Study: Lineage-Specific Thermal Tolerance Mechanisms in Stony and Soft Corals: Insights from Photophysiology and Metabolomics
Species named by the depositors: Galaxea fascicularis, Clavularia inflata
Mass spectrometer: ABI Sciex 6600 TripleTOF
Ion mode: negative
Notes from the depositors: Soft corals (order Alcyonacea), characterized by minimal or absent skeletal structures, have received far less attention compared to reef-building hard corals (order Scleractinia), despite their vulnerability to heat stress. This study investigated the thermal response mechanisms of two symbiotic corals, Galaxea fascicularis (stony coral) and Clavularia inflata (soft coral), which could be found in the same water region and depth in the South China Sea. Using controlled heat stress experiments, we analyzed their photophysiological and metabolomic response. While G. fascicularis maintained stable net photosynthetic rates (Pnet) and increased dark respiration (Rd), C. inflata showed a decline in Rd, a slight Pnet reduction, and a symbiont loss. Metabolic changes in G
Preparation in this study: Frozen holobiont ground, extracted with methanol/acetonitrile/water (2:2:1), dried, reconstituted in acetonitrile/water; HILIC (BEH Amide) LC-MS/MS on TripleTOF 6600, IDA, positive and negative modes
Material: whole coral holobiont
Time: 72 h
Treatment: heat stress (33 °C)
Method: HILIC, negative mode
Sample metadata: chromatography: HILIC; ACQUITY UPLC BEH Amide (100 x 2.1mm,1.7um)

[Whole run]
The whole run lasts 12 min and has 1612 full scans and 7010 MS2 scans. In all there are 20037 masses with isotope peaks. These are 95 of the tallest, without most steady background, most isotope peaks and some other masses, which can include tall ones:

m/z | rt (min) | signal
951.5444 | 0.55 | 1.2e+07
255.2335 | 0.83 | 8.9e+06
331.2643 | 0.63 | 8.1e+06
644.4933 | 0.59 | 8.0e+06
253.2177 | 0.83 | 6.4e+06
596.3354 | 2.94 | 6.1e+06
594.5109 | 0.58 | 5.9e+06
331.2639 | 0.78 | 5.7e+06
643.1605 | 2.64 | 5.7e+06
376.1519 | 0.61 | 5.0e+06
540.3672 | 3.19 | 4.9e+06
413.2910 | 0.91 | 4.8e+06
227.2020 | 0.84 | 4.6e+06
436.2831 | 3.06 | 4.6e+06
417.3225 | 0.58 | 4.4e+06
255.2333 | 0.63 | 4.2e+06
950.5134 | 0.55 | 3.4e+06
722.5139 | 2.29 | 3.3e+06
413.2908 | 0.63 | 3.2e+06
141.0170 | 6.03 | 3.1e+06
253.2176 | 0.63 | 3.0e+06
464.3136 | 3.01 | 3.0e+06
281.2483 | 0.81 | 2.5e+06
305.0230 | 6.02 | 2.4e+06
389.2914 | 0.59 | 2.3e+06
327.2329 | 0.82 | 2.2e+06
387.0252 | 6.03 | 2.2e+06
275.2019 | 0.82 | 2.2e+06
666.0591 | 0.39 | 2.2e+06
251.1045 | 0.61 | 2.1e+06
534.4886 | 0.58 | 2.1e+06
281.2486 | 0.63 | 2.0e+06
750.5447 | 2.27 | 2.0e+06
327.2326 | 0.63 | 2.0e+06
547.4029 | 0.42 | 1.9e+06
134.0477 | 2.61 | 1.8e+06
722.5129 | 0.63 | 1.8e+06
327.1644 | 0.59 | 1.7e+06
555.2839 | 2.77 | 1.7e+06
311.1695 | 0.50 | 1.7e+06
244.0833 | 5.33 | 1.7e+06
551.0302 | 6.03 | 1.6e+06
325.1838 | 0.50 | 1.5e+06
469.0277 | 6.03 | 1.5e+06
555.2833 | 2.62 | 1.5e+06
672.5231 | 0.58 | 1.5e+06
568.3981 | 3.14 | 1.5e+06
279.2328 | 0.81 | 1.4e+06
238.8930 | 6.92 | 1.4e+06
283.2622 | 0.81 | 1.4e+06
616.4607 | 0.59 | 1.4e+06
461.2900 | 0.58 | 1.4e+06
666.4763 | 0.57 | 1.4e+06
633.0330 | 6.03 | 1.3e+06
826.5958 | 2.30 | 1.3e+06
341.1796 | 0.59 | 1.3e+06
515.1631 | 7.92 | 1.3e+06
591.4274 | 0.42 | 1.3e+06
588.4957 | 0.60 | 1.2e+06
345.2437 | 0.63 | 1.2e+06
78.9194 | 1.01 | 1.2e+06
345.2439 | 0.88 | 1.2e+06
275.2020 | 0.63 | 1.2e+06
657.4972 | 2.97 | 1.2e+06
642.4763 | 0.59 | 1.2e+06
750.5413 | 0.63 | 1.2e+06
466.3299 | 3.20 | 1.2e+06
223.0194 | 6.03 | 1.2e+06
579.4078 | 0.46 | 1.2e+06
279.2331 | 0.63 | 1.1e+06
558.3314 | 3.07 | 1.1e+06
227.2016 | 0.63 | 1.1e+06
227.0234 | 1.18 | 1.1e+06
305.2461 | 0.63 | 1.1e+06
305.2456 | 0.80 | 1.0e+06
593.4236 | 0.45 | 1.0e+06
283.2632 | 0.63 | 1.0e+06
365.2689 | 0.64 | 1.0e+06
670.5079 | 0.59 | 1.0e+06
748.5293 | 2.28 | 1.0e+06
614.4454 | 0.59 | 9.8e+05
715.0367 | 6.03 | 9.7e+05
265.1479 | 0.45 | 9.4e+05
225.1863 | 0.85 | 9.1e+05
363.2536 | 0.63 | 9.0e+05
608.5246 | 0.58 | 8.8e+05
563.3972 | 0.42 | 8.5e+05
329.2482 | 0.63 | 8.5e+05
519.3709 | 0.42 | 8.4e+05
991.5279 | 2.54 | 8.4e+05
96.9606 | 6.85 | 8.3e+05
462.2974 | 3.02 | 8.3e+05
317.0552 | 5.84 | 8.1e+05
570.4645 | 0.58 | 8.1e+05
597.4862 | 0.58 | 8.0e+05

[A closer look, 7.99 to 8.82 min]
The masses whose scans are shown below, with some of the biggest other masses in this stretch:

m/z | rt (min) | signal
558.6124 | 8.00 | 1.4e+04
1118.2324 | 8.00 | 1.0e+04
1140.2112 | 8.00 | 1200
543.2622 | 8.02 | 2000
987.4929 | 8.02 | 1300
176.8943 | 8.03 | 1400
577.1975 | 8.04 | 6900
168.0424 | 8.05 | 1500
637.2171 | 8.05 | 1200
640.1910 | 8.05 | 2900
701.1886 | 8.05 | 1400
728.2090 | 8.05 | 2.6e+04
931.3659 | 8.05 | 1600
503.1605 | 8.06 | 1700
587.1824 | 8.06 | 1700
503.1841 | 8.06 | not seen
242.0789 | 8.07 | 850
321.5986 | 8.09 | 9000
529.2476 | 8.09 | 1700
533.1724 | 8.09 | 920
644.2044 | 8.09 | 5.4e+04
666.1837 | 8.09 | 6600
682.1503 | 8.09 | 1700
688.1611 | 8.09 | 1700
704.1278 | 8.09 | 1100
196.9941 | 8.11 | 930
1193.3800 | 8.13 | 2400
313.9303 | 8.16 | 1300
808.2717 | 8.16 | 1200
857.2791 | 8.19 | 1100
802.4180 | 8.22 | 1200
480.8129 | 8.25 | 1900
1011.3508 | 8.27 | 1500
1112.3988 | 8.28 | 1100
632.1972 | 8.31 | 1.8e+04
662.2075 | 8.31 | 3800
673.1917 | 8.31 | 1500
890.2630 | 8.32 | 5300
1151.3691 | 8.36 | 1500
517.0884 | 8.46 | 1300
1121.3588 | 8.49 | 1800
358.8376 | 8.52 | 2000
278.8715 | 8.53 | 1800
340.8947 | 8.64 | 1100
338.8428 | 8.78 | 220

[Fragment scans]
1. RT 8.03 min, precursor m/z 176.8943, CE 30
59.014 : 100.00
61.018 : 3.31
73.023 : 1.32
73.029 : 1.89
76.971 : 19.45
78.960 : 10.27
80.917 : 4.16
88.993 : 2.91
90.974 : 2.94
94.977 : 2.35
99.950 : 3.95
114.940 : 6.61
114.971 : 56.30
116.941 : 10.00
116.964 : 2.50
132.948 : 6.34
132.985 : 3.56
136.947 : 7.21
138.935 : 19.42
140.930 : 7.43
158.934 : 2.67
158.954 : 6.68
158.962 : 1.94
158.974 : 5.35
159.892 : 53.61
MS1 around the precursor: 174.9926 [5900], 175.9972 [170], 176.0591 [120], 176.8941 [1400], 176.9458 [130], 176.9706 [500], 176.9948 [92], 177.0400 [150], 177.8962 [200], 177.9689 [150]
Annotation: Reads as inorganic or metal-containing ion. Confidence 0.80.

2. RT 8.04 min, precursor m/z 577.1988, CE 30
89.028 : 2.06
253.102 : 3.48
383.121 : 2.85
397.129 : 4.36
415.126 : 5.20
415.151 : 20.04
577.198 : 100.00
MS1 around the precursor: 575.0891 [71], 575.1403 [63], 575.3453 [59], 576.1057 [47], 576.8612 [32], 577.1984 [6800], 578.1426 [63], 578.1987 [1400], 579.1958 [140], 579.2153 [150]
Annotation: Tentative composition C21H37O18-. This scan alone may not settle the call.

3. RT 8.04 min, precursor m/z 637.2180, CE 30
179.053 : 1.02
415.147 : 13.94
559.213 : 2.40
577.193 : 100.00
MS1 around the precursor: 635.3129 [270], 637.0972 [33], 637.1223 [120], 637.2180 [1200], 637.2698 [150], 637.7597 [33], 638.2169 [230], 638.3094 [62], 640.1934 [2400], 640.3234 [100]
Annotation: Comes out with scan 2, and together they fit one molecule, C21H38O18, as [M-H]- there and [M+CH3COO]- here. That would make the ion C23H41O20-.

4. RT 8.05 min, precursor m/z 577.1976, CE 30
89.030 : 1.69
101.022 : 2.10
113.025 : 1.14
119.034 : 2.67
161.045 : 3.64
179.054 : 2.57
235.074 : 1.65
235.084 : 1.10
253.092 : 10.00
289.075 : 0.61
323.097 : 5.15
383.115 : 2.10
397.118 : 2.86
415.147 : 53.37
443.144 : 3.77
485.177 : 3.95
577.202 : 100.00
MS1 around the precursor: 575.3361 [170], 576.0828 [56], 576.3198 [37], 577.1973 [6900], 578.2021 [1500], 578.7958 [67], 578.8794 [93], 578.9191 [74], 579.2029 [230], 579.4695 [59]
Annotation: Tentative composition C21H37O18-. Confidence 0.80.
Annotated peaks: 119.034 = C4H7O4- | 161.045 = C6H9O5- | 253.092 = C9H17O8- | 323.097 = C12H19O10- | 397.118 = C11H25O15- | 415.147 = C15H27O13- | 577.202 = C21H37O18- precursor

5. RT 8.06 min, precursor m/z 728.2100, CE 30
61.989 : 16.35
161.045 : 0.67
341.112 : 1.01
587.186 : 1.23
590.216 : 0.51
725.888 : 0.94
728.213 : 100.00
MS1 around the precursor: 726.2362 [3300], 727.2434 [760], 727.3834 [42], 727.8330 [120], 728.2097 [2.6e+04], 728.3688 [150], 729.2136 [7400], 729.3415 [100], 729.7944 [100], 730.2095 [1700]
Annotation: Ranked ion formulas (unconfirmed): C35H39NO14P- 0.23; C42H34NO11- 0.15.

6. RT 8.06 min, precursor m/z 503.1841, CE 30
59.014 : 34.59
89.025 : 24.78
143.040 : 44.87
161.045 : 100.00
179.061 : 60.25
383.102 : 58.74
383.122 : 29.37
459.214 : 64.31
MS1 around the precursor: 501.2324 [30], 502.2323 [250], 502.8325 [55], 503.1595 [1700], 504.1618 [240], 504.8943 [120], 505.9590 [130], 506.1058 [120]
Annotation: Low-mass fragments fit 89.025 C3H5O3-, 59.014 C2H3O2-. Ranked ion formulas (unconfirmed): C25H31N2O7S- 0.19.

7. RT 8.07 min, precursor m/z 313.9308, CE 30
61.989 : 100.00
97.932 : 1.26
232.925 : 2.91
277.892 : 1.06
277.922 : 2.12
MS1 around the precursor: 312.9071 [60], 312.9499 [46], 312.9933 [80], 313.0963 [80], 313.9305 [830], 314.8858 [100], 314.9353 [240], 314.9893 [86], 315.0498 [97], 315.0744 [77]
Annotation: Reads as inorganic or metal-containing ion. Confidence 0.80.

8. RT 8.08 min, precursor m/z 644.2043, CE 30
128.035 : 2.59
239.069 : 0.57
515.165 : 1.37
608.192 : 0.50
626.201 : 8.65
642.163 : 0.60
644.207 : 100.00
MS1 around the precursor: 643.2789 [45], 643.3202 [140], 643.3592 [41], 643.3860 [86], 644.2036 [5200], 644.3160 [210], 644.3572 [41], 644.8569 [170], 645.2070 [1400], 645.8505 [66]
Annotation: Precursor loses C5H7NO3 to 515.165. Low-mass fragments fit 128.035 C5H6NO3-. Ranked ion formulas (unconfirmed): C21H44NO17P2- 0.09.

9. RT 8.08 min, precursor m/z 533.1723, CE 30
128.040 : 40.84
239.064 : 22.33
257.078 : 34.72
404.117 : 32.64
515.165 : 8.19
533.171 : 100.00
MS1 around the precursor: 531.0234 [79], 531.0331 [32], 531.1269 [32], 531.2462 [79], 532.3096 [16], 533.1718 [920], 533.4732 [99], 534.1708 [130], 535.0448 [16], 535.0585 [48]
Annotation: Likely formula C20H30N4O13 ([M-H]-, ion C20H29N4O13-). Confidence 0.74.
Annotated peaks: 239.064 = C5H11N4O7- | 257.078 = C10H13N2O6- | 404.117 = C11H22N3O13- | 515.165 = C20H27N4O12- loss of H2O | 533.171 = C20H29N4O13- precursor
Structure candidates for C20H30N4O13 [M-H]-, most likely first: NC(CCC(=O)O)C(=O)NC(CCC(=O)O)C(=O)NC(CCC(=O)O)C(=O)NC(CCC(=O)O)C(=O)O (in silico): 0.10 | NC(CCC(=O)NC(CCC(=O)NC(CCC(=O)O)C(=O)NC(CCC(=O)O)C(=O)O)C(=O)O)C(=O)O: 0.05 | NC(CCC(=O)O)C(=O)NC(CCC(=O)NC(CCC(=O)NC(CCC(=O)O)C(=O)O)C(=O)O)C(=O)O: 0.04 | none of these: 0.81

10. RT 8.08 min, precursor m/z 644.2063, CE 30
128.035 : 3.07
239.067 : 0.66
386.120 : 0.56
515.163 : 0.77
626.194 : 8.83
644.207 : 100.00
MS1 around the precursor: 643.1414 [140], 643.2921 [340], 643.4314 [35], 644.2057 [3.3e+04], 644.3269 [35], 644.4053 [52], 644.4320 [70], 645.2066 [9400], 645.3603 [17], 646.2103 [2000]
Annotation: Precursor loses H2O to 626.194. Low-mass fragments fit 128.035 C5H6NO3-. Ranked ion formulas (unconfirmed): C30H34N3O13- 0.16.

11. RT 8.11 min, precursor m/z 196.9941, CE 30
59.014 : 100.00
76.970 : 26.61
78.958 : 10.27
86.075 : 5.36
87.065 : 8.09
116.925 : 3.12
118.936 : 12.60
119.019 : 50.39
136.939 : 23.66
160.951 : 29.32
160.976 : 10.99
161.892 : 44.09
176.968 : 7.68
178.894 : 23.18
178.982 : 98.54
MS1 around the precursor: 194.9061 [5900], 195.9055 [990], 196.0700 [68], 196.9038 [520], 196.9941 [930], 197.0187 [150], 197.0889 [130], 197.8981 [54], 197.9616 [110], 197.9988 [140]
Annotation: Reads as inorganic or metal-containing ion. Confidence 0.80.

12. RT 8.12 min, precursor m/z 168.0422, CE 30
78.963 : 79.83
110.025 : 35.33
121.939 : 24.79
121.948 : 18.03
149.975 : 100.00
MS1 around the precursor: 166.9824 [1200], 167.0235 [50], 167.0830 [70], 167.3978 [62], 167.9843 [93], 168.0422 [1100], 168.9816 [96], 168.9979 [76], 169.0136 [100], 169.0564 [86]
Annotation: Tentative composition C4H11NO4P-. Much of the strong signal is not assigned to this ion.

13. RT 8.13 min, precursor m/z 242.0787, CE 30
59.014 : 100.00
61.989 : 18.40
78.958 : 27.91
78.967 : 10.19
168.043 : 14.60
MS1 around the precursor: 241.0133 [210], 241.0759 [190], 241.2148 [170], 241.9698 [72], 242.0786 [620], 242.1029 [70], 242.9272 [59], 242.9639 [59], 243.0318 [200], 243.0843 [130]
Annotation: Tentative composition C9H12N3O5-. Confidence 0.83.
Annotated peaks: 59.014 = C2H3O2- | 168.043 = C8H8O4-•

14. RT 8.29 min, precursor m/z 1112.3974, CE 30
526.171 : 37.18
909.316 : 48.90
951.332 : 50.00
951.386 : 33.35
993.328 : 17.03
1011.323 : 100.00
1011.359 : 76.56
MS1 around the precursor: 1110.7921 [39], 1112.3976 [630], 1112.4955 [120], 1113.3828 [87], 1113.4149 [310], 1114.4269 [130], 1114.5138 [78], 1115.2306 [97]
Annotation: Tentative composition C42H70N3O31-. Confidence 0.63.
Annotated peaks: 909.316 = C34H57N2O26- | 1011.323 = C37H59N2O30-

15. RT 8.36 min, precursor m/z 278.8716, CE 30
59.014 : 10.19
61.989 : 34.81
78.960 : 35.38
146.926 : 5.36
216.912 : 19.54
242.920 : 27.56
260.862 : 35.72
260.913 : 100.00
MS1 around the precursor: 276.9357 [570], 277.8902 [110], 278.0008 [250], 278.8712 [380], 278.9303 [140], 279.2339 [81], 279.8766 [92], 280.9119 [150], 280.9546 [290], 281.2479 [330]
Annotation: Reads as inorganic or metal-containing ion. Confidence 0.80. The spectrum may be mixed.

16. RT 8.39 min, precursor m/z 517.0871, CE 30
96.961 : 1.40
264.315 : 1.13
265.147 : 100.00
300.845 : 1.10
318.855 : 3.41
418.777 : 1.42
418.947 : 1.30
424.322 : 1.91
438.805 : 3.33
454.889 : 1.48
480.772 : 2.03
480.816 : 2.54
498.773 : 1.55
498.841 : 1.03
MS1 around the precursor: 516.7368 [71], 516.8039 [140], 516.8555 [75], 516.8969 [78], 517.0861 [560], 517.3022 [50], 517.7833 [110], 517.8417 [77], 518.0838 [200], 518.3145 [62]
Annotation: Ranked ion formulas (unconfirmed): C17H27O14P2- 0.15.

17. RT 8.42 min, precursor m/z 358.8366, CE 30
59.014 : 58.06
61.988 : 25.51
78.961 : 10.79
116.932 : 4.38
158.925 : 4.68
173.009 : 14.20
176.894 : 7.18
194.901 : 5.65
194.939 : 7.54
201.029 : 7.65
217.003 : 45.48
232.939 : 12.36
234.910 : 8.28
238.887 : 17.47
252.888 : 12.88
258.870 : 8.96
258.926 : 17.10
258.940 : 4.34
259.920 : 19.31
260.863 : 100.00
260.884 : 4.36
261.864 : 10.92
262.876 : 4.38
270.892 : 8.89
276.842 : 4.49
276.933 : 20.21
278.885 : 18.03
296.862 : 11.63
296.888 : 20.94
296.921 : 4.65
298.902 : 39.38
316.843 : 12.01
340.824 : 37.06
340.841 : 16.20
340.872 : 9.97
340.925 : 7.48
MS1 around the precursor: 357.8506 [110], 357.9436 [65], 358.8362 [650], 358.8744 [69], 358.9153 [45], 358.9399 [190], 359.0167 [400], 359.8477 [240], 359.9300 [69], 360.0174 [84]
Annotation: Reads as inorganic or metal-containing ion. This scan alone may not settle the call. Confidence 0.78. The spectrum may be mixed.

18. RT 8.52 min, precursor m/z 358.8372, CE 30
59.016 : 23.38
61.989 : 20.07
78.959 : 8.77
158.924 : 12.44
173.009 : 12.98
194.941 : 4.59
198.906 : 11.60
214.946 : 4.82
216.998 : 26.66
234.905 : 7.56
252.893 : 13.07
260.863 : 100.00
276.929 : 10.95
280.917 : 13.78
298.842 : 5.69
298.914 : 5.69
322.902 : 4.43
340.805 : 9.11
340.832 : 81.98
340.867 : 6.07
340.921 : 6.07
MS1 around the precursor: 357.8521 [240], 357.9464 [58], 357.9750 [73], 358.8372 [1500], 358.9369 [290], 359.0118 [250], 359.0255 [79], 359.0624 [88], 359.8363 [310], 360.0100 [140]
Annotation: Reads as inorganic or metal-containing ion. Confidence 0.80.

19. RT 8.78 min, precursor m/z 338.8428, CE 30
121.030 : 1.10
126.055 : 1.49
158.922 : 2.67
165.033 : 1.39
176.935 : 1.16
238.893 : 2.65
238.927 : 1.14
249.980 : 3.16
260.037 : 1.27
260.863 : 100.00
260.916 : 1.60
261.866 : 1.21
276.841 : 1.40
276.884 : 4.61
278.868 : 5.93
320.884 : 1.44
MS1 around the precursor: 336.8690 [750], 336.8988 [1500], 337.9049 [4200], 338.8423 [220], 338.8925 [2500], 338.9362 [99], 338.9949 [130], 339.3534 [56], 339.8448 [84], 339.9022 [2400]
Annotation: Reads as inorganic or metal-containing ion. Confidence 0.80. The spectrum may be mixed.

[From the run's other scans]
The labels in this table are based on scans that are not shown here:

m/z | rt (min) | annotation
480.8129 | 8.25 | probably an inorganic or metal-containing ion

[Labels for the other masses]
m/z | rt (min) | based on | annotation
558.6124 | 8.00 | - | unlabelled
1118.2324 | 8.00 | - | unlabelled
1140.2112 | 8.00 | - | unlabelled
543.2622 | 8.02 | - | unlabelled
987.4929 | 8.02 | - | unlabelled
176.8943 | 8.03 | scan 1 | probably an inorganic or metal-containing ion
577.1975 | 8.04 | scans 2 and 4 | tentatively C21H37O18-, which with 637.2171 and 640.1910 fits [M-H]- of C21H38O18
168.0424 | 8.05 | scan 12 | tentatively C4H11NO4P- (the spectrum may be mixed)
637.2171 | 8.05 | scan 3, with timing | probably [M+CH3COO]- of the molecule that gives 577.1975 (tentatively C21H38O18)
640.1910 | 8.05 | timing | probably [M+NO3]- of the molecule that gives 577.1975 (tentatively C21H38O18)
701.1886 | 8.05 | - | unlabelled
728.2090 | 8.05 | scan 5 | unlabelled
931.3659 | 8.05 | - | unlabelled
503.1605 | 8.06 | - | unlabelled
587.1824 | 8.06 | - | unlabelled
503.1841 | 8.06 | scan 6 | unlabelled
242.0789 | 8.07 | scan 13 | tentatively C9H12N3O5-
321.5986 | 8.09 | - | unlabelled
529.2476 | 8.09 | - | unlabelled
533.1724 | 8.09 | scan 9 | probably C20H30N4O13 [M-H]-
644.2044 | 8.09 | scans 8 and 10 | unlabelled
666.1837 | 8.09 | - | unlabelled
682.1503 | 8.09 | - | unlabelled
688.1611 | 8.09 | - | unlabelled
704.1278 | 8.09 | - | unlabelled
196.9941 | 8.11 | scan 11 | probably an inorganic or metal-containing ion
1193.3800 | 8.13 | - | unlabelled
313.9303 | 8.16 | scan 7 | probably an inorganic or metal-containing ion
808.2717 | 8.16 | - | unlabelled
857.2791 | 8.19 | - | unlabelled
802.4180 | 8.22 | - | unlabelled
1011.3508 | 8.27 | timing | probably an in-source fragment of the molecule that gives 1112.3988 (tentatively C42H70N3O31-)
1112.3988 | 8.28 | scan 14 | tentatively C42H70N3O31-
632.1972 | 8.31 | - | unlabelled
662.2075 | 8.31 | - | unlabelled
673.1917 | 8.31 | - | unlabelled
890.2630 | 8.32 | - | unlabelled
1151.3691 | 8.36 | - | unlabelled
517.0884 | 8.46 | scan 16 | unlabelled
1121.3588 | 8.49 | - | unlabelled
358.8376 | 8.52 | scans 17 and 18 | probably an inorganic or metal-containing ion
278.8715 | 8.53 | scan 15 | probably an inorganic or metal-containing ion
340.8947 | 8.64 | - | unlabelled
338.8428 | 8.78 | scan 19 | probably an inorganic or metal-containing ion

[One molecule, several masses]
- At 8.04 min, 3 masses probably come from one molecule, C21H38O18: 577.1975 [M-H]-, 637.2171 [M+CH3COO]- and 640.1910 [M+NO3]-.